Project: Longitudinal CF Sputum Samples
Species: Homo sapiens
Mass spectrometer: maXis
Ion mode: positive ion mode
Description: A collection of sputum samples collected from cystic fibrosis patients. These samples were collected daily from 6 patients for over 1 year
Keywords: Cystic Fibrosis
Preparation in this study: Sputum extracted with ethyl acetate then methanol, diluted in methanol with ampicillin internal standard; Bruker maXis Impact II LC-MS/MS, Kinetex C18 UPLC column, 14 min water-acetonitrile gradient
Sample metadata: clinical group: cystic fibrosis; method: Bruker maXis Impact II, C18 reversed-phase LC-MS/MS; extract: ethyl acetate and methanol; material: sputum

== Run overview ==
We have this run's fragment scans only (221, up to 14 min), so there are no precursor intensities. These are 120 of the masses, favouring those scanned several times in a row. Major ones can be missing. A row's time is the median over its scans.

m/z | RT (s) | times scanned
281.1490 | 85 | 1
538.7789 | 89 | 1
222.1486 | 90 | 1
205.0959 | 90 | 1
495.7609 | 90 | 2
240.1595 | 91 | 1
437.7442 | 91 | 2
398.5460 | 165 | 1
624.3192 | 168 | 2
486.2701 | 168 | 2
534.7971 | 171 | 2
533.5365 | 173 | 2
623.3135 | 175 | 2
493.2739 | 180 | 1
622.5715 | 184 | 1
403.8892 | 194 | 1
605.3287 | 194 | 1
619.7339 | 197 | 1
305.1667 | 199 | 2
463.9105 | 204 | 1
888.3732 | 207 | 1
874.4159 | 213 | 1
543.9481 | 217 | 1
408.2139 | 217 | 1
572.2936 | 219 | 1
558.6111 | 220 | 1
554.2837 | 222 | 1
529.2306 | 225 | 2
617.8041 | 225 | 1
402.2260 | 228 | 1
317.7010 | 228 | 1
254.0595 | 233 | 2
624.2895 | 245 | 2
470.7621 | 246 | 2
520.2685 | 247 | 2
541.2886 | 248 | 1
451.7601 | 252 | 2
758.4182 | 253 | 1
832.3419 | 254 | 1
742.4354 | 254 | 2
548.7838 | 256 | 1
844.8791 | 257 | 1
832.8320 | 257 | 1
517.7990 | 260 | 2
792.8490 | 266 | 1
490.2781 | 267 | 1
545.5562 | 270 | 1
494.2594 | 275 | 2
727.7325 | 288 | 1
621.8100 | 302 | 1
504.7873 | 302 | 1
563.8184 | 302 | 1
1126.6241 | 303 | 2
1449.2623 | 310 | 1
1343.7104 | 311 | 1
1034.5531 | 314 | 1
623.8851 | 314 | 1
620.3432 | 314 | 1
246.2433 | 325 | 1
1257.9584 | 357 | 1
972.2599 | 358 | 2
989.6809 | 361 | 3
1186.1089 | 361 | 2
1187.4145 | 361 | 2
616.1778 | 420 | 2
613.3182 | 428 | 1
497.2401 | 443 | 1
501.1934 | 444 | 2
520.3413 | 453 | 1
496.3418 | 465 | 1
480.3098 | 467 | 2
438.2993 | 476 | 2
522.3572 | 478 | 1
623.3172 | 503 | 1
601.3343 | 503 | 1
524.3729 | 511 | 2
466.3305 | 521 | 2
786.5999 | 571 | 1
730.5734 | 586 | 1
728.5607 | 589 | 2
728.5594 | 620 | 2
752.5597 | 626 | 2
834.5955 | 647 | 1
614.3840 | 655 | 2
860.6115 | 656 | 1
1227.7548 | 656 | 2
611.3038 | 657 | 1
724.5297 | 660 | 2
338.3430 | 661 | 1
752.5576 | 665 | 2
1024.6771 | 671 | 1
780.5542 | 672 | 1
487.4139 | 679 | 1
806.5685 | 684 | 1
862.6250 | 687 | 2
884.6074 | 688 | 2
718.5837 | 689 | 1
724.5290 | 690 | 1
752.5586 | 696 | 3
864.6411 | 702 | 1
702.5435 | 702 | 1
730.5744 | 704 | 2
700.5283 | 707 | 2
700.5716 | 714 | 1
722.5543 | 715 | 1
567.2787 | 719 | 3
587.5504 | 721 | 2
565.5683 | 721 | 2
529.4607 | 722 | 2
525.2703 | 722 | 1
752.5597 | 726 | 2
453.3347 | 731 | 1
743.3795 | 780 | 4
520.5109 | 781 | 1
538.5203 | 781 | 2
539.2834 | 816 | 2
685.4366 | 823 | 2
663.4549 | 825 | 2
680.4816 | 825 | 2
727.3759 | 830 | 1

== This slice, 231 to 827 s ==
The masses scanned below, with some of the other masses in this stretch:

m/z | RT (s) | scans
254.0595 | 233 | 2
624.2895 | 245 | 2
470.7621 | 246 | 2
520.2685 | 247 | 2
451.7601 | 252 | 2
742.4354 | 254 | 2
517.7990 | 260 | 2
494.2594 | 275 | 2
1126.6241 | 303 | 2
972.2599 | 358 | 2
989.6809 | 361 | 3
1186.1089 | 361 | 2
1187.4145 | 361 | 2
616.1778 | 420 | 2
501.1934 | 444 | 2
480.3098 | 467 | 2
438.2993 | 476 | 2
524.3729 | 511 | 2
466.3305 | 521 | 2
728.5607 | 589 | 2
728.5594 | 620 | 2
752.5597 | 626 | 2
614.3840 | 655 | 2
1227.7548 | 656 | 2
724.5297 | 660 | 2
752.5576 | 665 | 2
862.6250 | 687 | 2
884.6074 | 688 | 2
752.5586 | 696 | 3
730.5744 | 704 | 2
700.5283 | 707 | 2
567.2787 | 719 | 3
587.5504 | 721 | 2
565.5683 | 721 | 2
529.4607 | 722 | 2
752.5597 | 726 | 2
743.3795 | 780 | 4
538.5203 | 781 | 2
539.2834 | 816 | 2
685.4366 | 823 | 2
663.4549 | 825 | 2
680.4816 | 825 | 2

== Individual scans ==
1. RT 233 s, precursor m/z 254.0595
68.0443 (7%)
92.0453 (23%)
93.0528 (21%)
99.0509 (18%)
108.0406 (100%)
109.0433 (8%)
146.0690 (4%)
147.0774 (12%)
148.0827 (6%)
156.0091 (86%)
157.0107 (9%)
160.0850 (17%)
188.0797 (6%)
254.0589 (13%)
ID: C10H12N3O3S+; most likely C10H11N3O3S as [M+H]+. No structure assigned. (p = 0.88) Likely class: Benzene and substituted derivatives. This scan alone may not settle the call.

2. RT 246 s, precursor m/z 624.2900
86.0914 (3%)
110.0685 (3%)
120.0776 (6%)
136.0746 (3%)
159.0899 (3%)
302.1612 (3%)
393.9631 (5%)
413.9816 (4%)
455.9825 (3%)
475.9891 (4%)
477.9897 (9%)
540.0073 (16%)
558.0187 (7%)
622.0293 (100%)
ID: Best ion formula, uncertain: C28H42N5O11+. This scan alone may not settle the call. Much of the strong signal is not assigned to this ion.

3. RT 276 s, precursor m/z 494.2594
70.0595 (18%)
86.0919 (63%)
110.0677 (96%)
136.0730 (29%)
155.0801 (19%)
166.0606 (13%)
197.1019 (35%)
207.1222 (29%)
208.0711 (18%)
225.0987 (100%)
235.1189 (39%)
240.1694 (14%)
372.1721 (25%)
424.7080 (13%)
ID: Formula: undetermined. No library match.

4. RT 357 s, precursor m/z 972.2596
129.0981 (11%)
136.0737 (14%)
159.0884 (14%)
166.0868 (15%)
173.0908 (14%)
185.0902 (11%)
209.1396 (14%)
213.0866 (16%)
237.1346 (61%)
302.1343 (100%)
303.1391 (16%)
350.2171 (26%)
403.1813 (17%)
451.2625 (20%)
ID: Small ions: 173.0908 C7H13N2O3+, 166.0868 C9H12NO2+. Formula: undetermined. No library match.

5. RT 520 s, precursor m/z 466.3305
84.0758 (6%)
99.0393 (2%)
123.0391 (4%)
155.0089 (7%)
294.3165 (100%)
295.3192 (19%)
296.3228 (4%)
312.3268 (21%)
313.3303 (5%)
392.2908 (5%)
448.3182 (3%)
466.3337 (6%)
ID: Tentatively the lipid LPE O-18:1 (C23H48NO6P, [M+H]+). This ion alone may not settle the call. (p = 0.59).
Peaks: 294.3165 C20H40N+ | 312.3268 C20H42NO+ | 392.2908 C20H43NO4P+ (loss of C3H6O2)

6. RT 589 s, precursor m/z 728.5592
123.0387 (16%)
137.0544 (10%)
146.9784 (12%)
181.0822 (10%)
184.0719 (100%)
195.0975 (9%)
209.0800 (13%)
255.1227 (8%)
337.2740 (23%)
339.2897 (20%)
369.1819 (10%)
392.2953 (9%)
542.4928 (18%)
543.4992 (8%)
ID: Composition C41H79NO7P+; not identified further. (p = 0.96). Likely class: Glycerophospholipids. This scan alone may not settle the call.
Peaks: 184.0719 C5H15NO4P+ | 209.0800 C11H13O4+ | 337.2740 C21H37O3+ | 339.2897 C21H39O3+ | 392.2953 C27H38NO+ | 542.4928 C36H64NO2+

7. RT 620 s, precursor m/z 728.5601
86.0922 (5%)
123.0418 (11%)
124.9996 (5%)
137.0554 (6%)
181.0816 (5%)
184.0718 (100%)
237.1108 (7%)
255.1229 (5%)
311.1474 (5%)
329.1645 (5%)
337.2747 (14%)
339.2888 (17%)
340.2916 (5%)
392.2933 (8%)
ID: Composition C41H79NO7P+; not identified further. (p = 0.95). Likely class: Glycerophospholipids. This scan alone may not settle the call.
Peaks: 124.9996 C2H6O4P+ | 184.0718 C5H15NO4P+ | 237.1108 C13H17O4+ | 339.2888 C21H39O3+

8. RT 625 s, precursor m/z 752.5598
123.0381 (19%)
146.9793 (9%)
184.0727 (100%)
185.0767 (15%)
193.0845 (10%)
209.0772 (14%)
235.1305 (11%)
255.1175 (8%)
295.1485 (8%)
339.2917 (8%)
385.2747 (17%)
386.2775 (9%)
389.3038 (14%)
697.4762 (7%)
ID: Best ion formula, uncertain: C43H79NO7P+.
Peaks: 184.0727 C5H15NO4P+ | 193.0845 C11H13O3+ | 255.1175 C20H15+ | 295.1485 C23H19+ | 389.3038 C25H41O3+

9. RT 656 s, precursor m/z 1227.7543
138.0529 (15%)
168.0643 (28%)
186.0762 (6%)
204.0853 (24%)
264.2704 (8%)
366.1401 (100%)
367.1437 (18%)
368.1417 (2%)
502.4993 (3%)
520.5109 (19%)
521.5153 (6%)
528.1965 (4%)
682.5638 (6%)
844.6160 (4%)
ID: [M+H]+ of C60H110N2O23; a weak lead is CCCCCCCCCCCCCC=CC(O)C(COC1OC(CO)C(OC2OC(CO)C(OC3OC(CO)C(O)C(O)C3NC(C)=O)C(OC3OC(CO)C(O)C(O)C3O)C2O)C(O)C1O)NC(=O)CCCCCCCCCCCCCCC or something close to it. (p = 0.52).
Peaks: 168.0643 C8H10NO3+ | 186.0762 C8H12NO4+ | 204.0853 C8H14NO5+ | 366.1401 C14H24NO10+

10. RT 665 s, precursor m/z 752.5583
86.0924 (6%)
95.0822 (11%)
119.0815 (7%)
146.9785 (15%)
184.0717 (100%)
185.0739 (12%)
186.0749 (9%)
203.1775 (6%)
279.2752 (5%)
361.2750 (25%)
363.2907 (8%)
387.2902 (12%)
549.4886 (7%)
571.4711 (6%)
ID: Best ion formula, uncertain: C43H79NO7P+.
Peaks: 184.0717 C5H15NO4P+ | 387.2902 C25H39O3+ | 571.4711 C37H63O4+

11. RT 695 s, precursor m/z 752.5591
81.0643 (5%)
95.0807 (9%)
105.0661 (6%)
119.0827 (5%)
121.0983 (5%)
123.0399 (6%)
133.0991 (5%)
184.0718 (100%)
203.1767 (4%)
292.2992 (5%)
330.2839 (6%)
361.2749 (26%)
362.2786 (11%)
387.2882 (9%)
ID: C43H79NO7P+; most likely C43H78NO7P as [M+H]+. No structure assigned. (p = 0.95). Likely class: Glycerophospholipids.
Peaks: 184.0718 C5H15NO4P+ | 292.2992 C20H38N+ | 387.2882 C25H39O3+

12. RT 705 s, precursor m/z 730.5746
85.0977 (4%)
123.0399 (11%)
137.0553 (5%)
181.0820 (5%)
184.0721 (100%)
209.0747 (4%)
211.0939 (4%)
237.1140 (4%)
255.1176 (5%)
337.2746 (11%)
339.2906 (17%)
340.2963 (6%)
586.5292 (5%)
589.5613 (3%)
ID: Best ion formula, uncertain: C41H81NO7P+. (p = 0.69). Likely class: Glycerophospholipids.
Peaks: 184.0721 C5H15NO4P+ | 337.2746 C21H37O3+ | 339.2906 C24H37N+• | 586.5292 C35H73NO3P+

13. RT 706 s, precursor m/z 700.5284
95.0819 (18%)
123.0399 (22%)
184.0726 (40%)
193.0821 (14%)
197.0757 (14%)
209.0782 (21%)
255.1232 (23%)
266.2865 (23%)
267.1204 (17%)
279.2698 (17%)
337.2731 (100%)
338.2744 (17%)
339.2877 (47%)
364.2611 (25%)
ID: C39H75NO7P+; most likely C39H74NO7P as [M+H]+. No structure assigned. (p = 0.81). Likely class: Glycerophospholipids.
Peaks: 184.0726 C5H15NO4P+ | 337.2731 C21H37O3+ | 339.2877 C21H39O3+

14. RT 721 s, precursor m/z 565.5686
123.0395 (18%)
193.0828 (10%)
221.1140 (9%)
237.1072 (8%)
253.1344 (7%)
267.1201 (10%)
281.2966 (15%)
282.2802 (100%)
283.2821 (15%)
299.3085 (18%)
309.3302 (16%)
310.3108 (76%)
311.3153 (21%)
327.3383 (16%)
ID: Best ion formula, uncertain: C36H73N2O2+. This scan alone may not settle the call.

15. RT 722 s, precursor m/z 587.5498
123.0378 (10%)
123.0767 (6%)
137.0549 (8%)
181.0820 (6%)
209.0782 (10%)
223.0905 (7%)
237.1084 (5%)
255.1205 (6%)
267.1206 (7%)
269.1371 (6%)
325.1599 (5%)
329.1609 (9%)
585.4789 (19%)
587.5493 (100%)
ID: Best ion formula, uncertain: C36H72N2NaO2+. This ion alone may not settle the call.

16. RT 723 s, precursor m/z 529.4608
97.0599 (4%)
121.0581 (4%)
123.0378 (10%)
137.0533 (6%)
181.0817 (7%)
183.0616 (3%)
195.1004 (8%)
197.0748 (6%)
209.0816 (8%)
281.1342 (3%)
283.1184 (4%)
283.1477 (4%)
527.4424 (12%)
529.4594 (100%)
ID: Best ion formula, uncertain: C33H62NaO3+. This ion alone may not settle the call.

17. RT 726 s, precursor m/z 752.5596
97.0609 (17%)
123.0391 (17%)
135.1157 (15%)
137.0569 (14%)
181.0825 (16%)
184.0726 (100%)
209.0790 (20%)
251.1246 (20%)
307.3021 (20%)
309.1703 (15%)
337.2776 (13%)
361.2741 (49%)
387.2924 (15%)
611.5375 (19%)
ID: Best ion formula, uncertain: C43H79NO7P+. This scan alone may not settle the call.

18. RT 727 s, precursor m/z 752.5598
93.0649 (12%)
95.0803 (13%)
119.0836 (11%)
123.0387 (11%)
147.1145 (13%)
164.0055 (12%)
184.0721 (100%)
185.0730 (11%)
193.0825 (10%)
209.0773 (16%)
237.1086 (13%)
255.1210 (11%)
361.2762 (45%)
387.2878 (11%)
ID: Best ion formula, uncertain: C43H79NO7P+. This scan alone may not settle the call. (p = 0.75).
Peaks: 184.0721 C5H15NO4P+ | 361.2762 C26H35N+• | 387.2878 C25H39O3+

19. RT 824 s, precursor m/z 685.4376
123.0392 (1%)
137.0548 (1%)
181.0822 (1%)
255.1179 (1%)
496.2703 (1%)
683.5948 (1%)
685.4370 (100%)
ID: Composition C42H63NaO4P+; not identified further. This ion alone may not settle the call.

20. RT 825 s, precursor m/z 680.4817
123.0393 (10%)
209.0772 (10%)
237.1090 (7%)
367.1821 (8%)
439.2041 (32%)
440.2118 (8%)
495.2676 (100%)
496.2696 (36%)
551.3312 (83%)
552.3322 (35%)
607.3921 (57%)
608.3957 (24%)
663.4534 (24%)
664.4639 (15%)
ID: Best ion formula, uncertain: C42H67NO4P+. (p = 0.86). Likely class: Organic phosphoric acids and derivatives.
Peaks: 439.2041 C26H32O4P+ | 607.3921 C38H56O4P+ (loss of C4H11N) | 663.4534 C42H64O4P+ (loss of NH3)

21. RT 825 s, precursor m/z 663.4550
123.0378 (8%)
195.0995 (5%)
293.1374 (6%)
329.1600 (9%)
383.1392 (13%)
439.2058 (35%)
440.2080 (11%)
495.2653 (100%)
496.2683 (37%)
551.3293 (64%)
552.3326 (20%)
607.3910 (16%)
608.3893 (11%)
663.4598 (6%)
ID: Likely Tris(2,4-di-tert-butylphenyl)phosphate, CC(C)(C)c1ccc(OP(=O)(Oc2ccc(C(C)(C)C)cc2C(C)(C)C)Oc2ccc(C(C)(C)C)cc2C(C)(C)C)c(C(C)(C)C)c1 or a close isomer (C42H63O4P, [M+H]+). (p = 0.73). Likely class: Organic phosphoric acids and derivatives.
Ranked candidates for C42H63O4P [M+H]+: Tris(2,4-di-tert-butylphenyl)phosphate, CC(C)(C)c1ccc(OP(=O)(Oc2ccc(C(C)(C)C)cc2C(C)(C)C)Oc2ccc(C(C)(C)C)cc2C(C)(C)C)c(C(C)(C)C)c1, p=0.41 | not listed, p=0.59
Peaks: 383.1392 C22H24O4P+ | 495.2653 C30H40O4P+ | 551.3293 C34H48O4P+ | 607.3910 C38H56O4P+ (loss of C4H8) | 663.4598 C42H64O4P+ (precursor)

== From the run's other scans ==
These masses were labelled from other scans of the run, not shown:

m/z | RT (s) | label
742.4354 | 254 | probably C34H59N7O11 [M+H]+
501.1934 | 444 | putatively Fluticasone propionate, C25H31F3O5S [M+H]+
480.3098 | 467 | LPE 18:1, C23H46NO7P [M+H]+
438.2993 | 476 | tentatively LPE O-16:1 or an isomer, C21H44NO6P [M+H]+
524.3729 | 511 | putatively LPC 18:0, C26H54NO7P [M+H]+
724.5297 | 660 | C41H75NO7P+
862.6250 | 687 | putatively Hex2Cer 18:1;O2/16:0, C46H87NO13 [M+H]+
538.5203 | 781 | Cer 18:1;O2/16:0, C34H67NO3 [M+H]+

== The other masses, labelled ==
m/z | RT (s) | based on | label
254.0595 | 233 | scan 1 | probably C10H11N3O3S [M+H]+
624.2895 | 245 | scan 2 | tentatively C28H42N5O11+ (the spectrum may be mixed)
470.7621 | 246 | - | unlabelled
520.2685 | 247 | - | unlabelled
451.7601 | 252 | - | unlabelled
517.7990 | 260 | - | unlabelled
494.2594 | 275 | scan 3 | unlabelled
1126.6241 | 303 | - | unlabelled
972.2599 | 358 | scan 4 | unlabelled
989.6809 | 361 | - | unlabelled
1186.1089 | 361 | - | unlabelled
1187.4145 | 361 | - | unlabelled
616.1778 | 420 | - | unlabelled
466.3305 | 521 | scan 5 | tentatively LPE O-18:1, C23H48NO6P [M+H]+
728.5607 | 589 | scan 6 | probably C41H79NO7P+
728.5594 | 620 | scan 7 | probably C41H79NO7P+
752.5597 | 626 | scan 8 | tentatively C43H79NO7P+
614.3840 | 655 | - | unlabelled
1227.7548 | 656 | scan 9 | tentatively CCCCCCCCCCCCCC=CC(O)C(COC1OC(CO)C(OC2OC(CO)C(OC3OC(CO)C(O)C(O)C3NC(C)=O)C(OC3OC(CO)C(O)C(O)C3O)C2O)C(O)C1O)NC(=O)CCCCCCCCCCCCCCC or an isomer, C60H110N2O23 [M+H]+
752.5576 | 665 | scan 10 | tentatively C43H79NO7P+
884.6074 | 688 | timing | probably [M+Na]+ of the molecule that gives 862.6250 (putatively Hex2Cer 18:1;O2/16:0)
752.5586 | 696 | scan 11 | probably C43H78NO7P [M+H]+
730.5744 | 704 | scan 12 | tentatively C41H81NO7P+
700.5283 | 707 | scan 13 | probably C39H74NO7P [M+H]+
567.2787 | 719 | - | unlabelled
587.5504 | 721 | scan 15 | tentatively C36H72N2NaO2+
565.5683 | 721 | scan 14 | tentatively C36H73N2O2+
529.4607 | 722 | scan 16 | tentatively C33H62NaO3+
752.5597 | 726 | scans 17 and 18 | tentatively C43H79NO7P+
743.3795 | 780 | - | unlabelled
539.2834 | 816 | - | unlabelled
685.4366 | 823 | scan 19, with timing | probably [M+Na]+ of the molecule that gives 663.4549 (likely Tris(2,4-di-tert-butylphenyl)phosphate or an isomer), usually a lab contaminant
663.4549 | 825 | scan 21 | likely Tris(2,4-di-tert-butylphenyl)phosphate or an isomer, C42H63O4P [M+H]+, usually a lab contaminant
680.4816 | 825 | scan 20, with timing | probably [M+NH4]+ of the molecule that gives 663.4549 (likely Tris(2,4-di-tert-butylphenyl)phosphate or an isomer), usually a lab contaminant

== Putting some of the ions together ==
- At 687 s, 2 masses probably come from one molecule, putatively Hex2Cer 18:1;O2/16:0 (C46H87NO13): 862.6250 [M+H]+ and 884.6074 [M+Na]+.
- At 825 s, 3 masses probably come from one molecule, likely Tris(2,4-di-tert-butylphenyl)phosphate or an isomer (C42H63O4P), usually a lab contaminant: 663.4549 [M+H]+, 685.4366 [M+Na]+ and 680.4816 [M+NH4]+.